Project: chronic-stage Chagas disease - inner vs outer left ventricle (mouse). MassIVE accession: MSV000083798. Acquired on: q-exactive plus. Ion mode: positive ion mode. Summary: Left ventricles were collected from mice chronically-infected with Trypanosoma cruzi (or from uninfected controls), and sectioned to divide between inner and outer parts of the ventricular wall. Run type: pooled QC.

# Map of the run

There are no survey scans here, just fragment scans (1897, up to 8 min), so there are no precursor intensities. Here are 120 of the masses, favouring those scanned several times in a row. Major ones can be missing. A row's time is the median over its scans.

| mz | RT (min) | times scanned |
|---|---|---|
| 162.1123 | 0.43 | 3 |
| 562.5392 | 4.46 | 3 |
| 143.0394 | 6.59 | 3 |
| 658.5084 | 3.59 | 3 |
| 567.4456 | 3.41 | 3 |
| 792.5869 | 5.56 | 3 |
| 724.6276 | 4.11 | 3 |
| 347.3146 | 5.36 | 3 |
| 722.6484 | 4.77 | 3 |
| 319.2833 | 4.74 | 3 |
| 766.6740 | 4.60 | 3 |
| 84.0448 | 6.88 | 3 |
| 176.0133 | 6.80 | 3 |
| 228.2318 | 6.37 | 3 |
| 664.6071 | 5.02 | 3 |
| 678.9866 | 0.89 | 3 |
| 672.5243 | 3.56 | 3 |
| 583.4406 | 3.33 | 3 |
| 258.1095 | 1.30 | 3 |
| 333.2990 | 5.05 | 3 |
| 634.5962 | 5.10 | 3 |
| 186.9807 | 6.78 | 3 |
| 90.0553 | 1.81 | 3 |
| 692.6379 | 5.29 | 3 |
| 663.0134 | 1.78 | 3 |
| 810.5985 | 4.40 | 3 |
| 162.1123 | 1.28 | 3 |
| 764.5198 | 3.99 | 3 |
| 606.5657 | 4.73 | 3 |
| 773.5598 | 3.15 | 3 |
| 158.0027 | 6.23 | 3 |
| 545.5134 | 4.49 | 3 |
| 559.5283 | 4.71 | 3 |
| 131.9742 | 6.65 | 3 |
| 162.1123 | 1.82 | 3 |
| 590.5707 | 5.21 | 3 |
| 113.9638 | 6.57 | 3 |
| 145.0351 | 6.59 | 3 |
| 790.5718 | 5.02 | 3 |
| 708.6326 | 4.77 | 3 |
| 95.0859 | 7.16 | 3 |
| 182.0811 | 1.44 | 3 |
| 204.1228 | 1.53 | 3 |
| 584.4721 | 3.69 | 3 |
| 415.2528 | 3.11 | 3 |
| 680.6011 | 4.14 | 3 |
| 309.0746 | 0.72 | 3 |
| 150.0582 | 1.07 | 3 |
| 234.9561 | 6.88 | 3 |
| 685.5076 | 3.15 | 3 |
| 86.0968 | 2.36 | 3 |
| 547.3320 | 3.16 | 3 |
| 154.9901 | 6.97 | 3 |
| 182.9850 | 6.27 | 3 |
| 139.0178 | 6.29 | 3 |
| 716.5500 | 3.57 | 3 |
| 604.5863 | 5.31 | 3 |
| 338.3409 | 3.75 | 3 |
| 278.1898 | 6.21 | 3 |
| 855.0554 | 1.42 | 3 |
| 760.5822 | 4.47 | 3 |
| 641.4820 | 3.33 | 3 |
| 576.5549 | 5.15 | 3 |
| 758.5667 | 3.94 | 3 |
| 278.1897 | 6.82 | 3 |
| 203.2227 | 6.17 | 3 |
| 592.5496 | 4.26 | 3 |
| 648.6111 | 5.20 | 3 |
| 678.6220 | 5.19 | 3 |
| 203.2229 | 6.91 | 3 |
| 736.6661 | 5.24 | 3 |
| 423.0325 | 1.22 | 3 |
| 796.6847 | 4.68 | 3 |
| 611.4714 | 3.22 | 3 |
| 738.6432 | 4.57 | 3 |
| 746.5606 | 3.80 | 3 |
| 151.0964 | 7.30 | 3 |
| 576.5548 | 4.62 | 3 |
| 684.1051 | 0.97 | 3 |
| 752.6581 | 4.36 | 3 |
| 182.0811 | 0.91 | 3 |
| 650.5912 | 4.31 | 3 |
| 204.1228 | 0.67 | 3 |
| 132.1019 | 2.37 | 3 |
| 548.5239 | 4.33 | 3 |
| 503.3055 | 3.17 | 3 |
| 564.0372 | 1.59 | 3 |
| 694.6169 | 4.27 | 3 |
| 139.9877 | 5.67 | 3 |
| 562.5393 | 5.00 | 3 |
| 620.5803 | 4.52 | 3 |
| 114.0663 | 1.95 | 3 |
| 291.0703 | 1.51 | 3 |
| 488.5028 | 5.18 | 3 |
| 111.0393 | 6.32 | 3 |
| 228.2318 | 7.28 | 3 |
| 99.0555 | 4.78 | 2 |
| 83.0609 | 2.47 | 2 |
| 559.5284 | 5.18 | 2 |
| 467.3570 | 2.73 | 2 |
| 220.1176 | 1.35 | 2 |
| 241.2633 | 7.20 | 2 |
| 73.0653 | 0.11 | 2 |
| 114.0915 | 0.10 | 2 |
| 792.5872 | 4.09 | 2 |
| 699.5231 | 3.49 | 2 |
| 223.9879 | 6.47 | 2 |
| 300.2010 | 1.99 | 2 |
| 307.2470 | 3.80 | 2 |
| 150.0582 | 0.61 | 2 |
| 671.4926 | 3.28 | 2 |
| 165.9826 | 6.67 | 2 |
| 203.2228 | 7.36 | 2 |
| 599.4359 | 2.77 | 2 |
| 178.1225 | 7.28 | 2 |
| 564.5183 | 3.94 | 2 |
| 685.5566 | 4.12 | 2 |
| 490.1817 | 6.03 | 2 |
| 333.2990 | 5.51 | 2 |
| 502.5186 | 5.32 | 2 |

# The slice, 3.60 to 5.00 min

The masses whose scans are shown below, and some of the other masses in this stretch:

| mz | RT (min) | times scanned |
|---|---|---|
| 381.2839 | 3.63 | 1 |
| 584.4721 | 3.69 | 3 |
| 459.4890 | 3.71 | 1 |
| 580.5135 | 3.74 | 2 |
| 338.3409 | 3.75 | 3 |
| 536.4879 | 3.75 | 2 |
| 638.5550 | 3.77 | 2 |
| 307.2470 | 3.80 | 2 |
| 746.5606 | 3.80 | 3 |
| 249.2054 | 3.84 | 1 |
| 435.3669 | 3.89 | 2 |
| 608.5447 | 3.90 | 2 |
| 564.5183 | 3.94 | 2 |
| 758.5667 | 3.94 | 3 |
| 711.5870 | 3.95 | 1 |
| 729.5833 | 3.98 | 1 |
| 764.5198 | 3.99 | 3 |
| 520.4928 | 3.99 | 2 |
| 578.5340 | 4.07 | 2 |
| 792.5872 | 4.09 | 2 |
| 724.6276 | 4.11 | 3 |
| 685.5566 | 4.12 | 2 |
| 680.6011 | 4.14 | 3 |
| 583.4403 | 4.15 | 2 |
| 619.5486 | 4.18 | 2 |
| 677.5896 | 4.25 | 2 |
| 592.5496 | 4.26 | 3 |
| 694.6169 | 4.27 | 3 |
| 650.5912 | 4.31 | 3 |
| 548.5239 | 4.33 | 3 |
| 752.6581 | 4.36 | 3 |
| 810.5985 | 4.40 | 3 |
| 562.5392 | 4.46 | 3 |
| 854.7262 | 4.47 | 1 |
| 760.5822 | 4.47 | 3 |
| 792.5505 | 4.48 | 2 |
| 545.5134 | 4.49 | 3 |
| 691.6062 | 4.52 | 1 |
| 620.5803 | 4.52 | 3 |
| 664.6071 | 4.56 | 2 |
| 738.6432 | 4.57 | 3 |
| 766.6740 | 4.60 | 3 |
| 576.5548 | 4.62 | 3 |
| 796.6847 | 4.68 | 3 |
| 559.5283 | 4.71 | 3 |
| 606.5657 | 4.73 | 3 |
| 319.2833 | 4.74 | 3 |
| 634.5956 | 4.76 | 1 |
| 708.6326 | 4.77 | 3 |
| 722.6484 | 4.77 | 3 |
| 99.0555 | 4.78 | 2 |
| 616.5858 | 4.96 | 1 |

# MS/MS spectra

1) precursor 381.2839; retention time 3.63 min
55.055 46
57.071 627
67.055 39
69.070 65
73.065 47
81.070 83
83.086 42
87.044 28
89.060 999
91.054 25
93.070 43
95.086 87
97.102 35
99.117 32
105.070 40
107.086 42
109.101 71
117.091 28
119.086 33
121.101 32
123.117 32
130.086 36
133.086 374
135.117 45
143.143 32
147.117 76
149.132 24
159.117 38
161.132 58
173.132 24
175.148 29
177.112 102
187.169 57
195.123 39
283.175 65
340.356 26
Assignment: Best ion formula, uncertain: C19H41O7+. Estimated probability 0.57. Class: Organooxygen compounds.
Annotated peaks:
- 283.175 C12H27O7+
- 187.169 C11H23O2+
- 161.132 C12H17+
- 147.117 C11H15+
- 135.117 C10H15+
- 109.101 C8H13+
- 107.086 C8H11+
- 105.070 C8H9+
- 95.086 C7H11+
- 93.070 C7H9+
- 89.060 C4H9O2+
- 83.086 C6H11+
- 81.070 C6H9+
- 73.065 C4H9O+
- 69.070 C5H9+
- 57.071 C4H9+
- 55.055 C4H7+

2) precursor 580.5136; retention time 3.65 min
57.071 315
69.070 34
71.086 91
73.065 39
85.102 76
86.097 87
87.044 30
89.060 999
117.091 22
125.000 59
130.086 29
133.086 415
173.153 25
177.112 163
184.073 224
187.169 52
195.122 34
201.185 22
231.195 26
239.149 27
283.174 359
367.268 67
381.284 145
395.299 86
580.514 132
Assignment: C32H70NO7+; most likely C32H66O7 as [M+NH4]+. No structure assigned. Estimated probability 0.79. Class: Organooxygen compounds.
Annotated peaks:
- 580.514 precursor
- 395.299 C20H43O7+
- 381.284 C19H41O7+
- 367.268 C18H39O7+
- 283.174 C12H27O7+
- 187.169 C11H23O2+
- 85.102 C6H13+
- 71.086 C5H11+
- 57.071 C4H9+
Structure candidates for C32H66O7 [M+NH4]+, most likely first:
- 10% CCCCCCCCCCOCCOCCOCCOCCOCCOCCOCCCCCCCCCC
- 10% CCCCCCCCCCCCCCCCCCCCOCCOCCOCCOCCOCCOCCO (in silico)
- 80% other

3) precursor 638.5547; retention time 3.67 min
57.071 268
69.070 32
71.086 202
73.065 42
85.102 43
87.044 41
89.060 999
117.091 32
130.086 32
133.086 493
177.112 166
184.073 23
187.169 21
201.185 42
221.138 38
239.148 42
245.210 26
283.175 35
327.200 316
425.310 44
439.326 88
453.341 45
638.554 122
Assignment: C35H76NO8+; most likely C35H72O8 as [M+NH4]+. No structure assigned. Estimated probability 0.85. Class: Organooxygen compounds.
Annotated peaks:
- 638.554 precursor
- 453.341 C23H49O8+
- 439.326 C22H47O8+
- 425.310 C21H45O8+
- 327.200 C14H31O8+
- 239.148 C10H23O6+
- 201.185 C12H25O2+
- 87.044 C4H7O2+
- 85.102 C6H13+
- 73.065 C4H9O+
- 71.086 C5H11+
- 57.071 C4H9+
Structure candidates for C35H72O8 [M+NH4]+, most likely first:
- 21% CCCCCCCCCCCCCOCCOCCOCCOCCOCCOCCOCCOCCCCCCCC
- 4% CCCCCCCCCCCCCCCCCCCCCOCCOCCOCCOCCOCCOCCOCCO (in silico)
- 75% other

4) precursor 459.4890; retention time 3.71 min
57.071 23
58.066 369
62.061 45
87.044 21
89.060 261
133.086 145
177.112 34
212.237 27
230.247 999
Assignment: Possibly a dimer of the ion at 230.247. Low-mass fragments fit 89.060 C4H9O2+, 58.066 C3H8N+. Possible markers: 89.060 (polyethylene glycol unit).

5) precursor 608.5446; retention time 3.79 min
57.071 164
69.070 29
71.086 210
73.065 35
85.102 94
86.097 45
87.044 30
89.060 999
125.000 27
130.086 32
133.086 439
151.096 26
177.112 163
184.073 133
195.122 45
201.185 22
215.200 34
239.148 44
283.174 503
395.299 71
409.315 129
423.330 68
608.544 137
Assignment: C34H74NO7+; most likely C34H70O7 as [M+NH4]+. No structure assigned. Estimated probability 0.88. Class: Organooxygen compounds.
Annotated peaks:
- 608.544 precursor
- 423.330 C22H47O7+
- 409.315 C21H45O7+
- 395.299 C20H43O7+
- 283.174 C12H27O7+
- 239.148 C10H23O6+
- 195.122 C8H19O5+
- 85.102 C6H13+
- 71.086 C5H11+
- 57.071 C4H9+
Structure candidates for C34H70O7 [M+NH4]+, most likely first:
- 11% CCCCCCCCCCCCOCCOCCOCCOCCOCCOCCOCCCCCCCCCC
- 5% CCCCCCCCCCCCCCCCCCCCCCOCCOCCOCCOCCOCCOCCO (in silico)
- 3% CCCCCCCCCCCCCOCCOCCOCCOCCOCCOCCOCCCCCCCCC (in silico)
- 81% other

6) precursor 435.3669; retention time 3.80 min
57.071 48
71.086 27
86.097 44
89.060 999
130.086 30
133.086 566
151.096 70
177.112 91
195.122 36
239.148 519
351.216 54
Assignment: Tentatively CCCCCCCCCCCCCCOCCOCCOCCOCCOCCO or a related isomer (C24H50O6, [M+H]+). Estimated probability 0.52. Class: Organooxygen compounds.
Annotated peaks:
- 239.148 C10H23O6+
- 151.096 C6H15O4+
- 57.071 C4H9+
Structure candidates for C24H50O6 [M+H]+, most likely first:
- 41% CCCCCCCCCCCCCCOCCOCCOCCOCCOCCO
- 3% CCCCCCCCCCCCC(C)OCCOCCOCCOCCOCCO (in silico)
- 56% other

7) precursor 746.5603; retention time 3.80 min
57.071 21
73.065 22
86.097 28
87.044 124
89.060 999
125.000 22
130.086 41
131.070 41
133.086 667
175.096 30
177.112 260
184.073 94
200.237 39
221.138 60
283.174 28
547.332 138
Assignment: Best ion formula, uncertain: C37H80NO13+. Estimated probability 0.66. Class: Organooxygen compounds.
Annotated peaks:
- 547.332 C24H51O13+
- 221.138 C10H21O5+
- 131.070 C6H11O3+
- 89.060 C4H9O2+
- 87.044 C4H7O2+
Structure candidates for C37H76O13 [M+NH4]+, most likely first:
- 16% CCCCCCCCCCCCCOCCOCCOCCOCCOCCOCCOCCOCCOCCOCCOCCOCCO
- 6% CCCCCCCCCCCC(C)OCCOCCOCCOCCOCCOCCOCCOCCOCCOCCOCCOCCO (in silico)
- 78% other

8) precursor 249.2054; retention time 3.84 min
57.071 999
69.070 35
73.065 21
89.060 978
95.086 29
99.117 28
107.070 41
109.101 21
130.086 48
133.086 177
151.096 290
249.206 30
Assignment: [M+H]+ of C13H28O4, probably 2-[2-(2-heptoxyethoxy)ethoxy]ethanol, CCCCCCCOCCOCCOCCO. Estimated probability 0.75. Class: Organooxygen compounds.
Annotated peaks:
- 249.206 precursor
- 151.096 C6H15O4+ from *OCCOCCOCCO
- 107.070 C4H11O3+ from *OCCOCCO
- 89.060 C4H9O2+ from *CCOCCO
- 57.071 C4H9+ from *CCCC
Structure candidates for C13H28O4 [M+H]+, most likely first:
- 75% 2-[2-(2-heptoxyethoxy)ethoxy]ethanol, CCCCCCCOCCOCCOCCO
- 25% other

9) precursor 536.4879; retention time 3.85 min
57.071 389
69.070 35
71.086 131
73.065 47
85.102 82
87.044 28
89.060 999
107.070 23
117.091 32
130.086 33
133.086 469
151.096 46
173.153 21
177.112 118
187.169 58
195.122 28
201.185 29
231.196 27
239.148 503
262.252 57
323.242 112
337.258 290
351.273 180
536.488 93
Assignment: C30H66NO6+; most likely C30H62O6 as [M+NH4]+. No structure assigned. Estimated probability 0.76.
Annotated peaks:
- 536.488 precursor
- 351.273 C18H39O6+
- 337.258 C17H37O6+
- 323.242 C16H35O6+
- 262.252 C18H32N+
- 239.148 C10H23O6+
- 187.169 C11H23O2+
- 151.096 C6H15O4+
- 85.102 C6H13+
- 73.065 C4H9O+
- 71.086 C5H11+
- 57.071 C4H9+
Structure candidates for C30H62O6 [M+NH4]+, most likely first:
- 25% CCCCCCCCCCOCCOCCOCCOCCOCCOCCCCCCCCCC
- 10% CCCCCCCCCCCCCCCCCCCCOCCOCCOCCOCCOCCO (in silico)
- 65% other

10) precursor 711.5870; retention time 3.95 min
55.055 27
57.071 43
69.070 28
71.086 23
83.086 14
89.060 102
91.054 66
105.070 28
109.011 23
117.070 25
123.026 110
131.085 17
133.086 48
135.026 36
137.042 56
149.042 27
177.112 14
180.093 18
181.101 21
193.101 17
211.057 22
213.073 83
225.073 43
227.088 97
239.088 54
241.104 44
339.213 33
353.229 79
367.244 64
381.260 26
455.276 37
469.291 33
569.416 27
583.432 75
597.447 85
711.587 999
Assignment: Low-mass fragments fit 131.085 C10H11+, 117.070 C9H9+, 105.070 C8H9+, 91.054 C7H7+, 89.060 C4H9O2+, 83.086 C6H11+, 71.086 C5H11+, 69.070 C5H9+, 57.071 C4H9+, 55.055 C4H7+. Possible markers: 91.054 (benzyl or tropylium), 89.060 (polyethylene glycol unit).

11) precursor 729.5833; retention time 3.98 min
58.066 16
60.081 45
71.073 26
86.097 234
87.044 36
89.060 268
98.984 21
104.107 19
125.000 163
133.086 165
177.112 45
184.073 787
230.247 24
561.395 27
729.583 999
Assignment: Low-mass fragments fit 89.060 C4H9O2+, 86.097 C5H12N+, 60.081 C3H10N+. Possible markers: 89.060 (polyethylene glycol unit).

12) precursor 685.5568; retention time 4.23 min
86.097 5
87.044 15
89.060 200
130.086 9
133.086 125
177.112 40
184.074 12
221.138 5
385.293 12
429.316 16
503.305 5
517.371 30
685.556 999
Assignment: Best ion formula, uncertain: C38H78NaO8+. Another ion of the same compound would help confirm this. Estimated probability 0.59.
Annotated peaks:
- 685.556 precursor
- 517.371 C26H54NaO8+
- 385.293 C20H42NaO5+
- 87.044 C4H7O2+

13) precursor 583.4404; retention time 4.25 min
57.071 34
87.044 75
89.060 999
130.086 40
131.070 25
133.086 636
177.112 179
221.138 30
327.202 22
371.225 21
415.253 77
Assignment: Likely Polidocanol, CCCCCCCCCCCCOCCOCCOCCOCCOCCOCCOCCOCCOCCO or a close isomer (C30H62O10, [M+H]+). Estimated probability 0.86. Class: Organooxygen compounds.
Annotated peaks:
- 415.253 C18H39O10+
- 89.060 C4H9O2+
- 87.044 C4H7O2+
Structure candidates for C30H62O10 [M+H]+, most likely first:
- 47% Polidocanol, CCCCCCCCCCCCOCCOCCOCCOCCOCCOCCOCCOCCOCCO
- 53% other

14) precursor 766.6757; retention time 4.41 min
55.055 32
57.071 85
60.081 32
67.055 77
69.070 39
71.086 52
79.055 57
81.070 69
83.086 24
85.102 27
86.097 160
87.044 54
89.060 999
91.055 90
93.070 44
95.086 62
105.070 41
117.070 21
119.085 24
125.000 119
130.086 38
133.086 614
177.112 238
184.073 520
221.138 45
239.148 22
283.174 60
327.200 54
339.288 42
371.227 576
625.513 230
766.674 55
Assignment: Low-mass fragments fit 95.086 C7H11+, 91.055 C7H7+, 89.060 C4H9O2+, 87.044 C4H7O2+, 86.097 C5H12N+, 81.070 C6H9+, 79.055 C6H7+, 71.086 C5H11+, 67.055 C5H7+, 57.071 C4H9+. Possible markers: 89.060 (polyethylene glycol unit).

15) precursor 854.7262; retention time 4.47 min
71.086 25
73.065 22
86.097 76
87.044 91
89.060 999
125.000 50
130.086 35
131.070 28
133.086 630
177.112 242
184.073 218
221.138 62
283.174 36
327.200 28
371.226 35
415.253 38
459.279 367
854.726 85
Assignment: Low-mass fragments fit 89.060 C4H9O2+, 87.044 C4H7O2+, 86.097 C5H12N+. Possible markers: 89.060 (polyethylene glycol unit).

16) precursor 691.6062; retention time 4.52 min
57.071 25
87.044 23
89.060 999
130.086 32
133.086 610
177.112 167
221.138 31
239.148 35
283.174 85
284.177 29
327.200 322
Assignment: Ranked ion formulas (unconfirmed): C40H83O8+, score 0.77. If right, neutral C40H82O8, [M+H]+. If C40H83O8+: fragments: 327.200 C14H31O8+, 283.174 C12H27O7+.

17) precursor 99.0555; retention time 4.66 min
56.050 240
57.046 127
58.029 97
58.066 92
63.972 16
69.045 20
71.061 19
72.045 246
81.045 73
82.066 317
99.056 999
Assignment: Composition C4H7N2O+; not identified further. Estimated probability 1.00.
Annotated peaks:
- 99.056 precursor
- 81.045 C4H5N2+
- 72.045 C3H6NO+
- 71.061 C3H7N2+
- 69.045 C3H5N2+
- 58.029 C2H4NO+
- 57.046 C2H5N2+
- 56.050 C3H6N+

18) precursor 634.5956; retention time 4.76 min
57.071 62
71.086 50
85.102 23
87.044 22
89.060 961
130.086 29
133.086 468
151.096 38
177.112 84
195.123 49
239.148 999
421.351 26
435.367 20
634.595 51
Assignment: Low-mass fragments fit 89.060 C4H9O2+, 57.071 C4H9+. Possible markers: 89.060 (polyethylene glycol unit).

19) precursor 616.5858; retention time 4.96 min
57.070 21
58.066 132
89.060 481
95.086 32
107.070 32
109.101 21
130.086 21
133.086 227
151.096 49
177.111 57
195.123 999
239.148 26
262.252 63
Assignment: Low-mass fragments fit 89.060 C4H9O2+, 58.066 C3H8N+. Possible markers: 89.060 (polyethylene glycol unit).

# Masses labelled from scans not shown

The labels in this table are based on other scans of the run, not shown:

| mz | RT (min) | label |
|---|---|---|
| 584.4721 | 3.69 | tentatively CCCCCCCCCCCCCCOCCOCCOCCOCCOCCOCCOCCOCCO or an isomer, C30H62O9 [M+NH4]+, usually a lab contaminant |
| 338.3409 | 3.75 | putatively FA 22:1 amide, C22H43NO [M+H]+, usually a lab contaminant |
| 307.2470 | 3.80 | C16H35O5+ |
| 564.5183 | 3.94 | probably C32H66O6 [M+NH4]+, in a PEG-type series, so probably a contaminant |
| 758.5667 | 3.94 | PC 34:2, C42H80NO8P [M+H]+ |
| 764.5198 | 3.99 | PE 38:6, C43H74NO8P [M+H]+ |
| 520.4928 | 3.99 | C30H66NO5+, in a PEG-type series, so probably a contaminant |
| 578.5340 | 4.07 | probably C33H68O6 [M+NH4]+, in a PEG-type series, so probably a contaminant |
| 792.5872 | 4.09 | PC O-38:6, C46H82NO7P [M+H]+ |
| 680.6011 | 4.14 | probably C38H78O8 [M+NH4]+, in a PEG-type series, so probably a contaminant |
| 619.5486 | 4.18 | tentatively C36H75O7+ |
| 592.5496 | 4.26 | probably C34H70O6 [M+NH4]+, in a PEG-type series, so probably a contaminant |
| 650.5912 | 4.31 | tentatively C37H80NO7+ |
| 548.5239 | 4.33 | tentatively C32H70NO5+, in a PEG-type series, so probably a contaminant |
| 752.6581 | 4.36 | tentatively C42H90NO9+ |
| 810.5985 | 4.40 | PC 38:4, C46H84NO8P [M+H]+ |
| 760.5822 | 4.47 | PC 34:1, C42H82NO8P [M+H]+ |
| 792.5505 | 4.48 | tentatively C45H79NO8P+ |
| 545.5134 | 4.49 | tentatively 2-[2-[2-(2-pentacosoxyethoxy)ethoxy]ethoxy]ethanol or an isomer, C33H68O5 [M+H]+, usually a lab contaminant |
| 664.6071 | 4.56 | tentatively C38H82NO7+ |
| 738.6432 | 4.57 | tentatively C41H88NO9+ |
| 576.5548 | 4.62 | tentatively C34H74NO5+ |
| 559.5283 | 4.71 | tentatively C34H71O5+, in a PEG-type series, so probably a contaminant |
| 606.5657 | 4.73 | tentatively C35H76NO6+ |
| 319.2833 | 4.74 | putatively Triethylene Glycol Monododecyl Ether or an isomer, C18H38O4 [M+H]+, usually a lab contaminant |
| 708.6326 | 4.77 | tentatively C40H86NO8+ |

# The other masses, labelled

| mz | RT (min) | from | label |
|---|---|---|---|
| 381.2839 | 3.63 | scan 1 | tentatively C19H41O7+ |
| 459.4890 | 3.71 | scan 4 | unknown |
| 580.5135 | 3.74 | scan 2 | probably C32H66O7 [M+NH4]+ |
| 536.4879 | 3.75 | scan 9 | probably C30H62O6 [M+NH4]+ |
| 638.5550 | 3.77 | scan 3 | probably C35H72O8 [M+NH4]+, in a PEG-type series, so probably a contaminant |
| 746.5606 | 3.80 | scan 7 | tentatively C37H80NO13+ |
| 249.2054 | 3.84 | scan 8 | likely 2-[2-(2-heptoxyethoxy)ethoxy]ethanol, C13H28O4 [M+H]+, usually a lab contaminant |
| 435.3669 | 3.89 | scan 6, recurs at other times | tentatively CCCCCCCCCCCCCCOCCOCCOCCOCCOCCO or an isomer, C24H50O6 [M+H]+, usually a lab contaminant (perhaps background, or a peak's tail) |
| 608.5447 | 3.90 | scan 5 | probably C34H70O7 [M+NH4]+, in a PEG-type series, so probably a contaminant |
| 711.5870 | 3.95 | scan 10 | unknown |
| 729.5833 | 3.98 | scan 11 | unknown |
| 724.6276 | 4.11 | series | probably an ethoxylated polymer, in a series 44.026 Da apart in neutral mass |
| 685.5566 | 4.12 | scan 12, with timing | probably [M+Na]+ of the molecule that gives 680.6011 (C38H78O8), in a PEG-type series, so probably a contaminant |
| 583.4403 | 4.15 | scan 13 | likely Polidocanol or an isomer, C30H62O10 [M+H]+, usually a lab contaminant |
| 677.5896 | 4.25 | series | probably an ethoxylated polymer, in a series 44.026 Da apart in neutral mass |
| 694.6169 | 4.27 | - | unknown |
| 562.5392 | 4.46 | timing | probably [M+NH4]+ of the molecule that gives 545.5134 (C33H68O5), usually a lab contaminant |
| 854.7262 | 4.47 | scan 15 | unknown |
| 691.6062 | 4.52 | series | probably an ethoxylated polymer, in a series 44.026 Da apart in neutral mass |
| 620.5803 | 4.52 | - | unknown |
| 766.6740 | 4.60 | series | probably an ethoxylated polymer, in a series 44.026 Da apart in neutral mass |
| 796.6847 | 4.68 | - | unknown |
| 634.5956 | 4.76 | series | probably an ethoxylated polymer, in a series 44.026 Da apart in neutral mass |
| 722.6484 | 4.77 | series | probably an ethoxylated polymer, in a series 44.026 Da apart in neutral mass |
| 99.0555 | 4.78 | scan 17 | C4H7N2O+ |
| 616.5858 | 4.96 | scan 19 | unknown |

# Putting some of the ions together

- At 4.14 min, 2 masses probably come from one molecule, C38H78O8, in a PEG-type series, so probably a contaminant: 680.6011 [M+NH4]+ and 685.5566 [M+Na]+.
- At 4.49 min, 2 masses probably come from one molecule, tentatively 2-[2-[2-(2-pentacosoxyethoxy)ethoxy]ethoxy]ethanol or an isomer (C33H68O5), usually a lab contaminant: 545.5134 [M+H]+ and 562.5392 [M+NH4]+.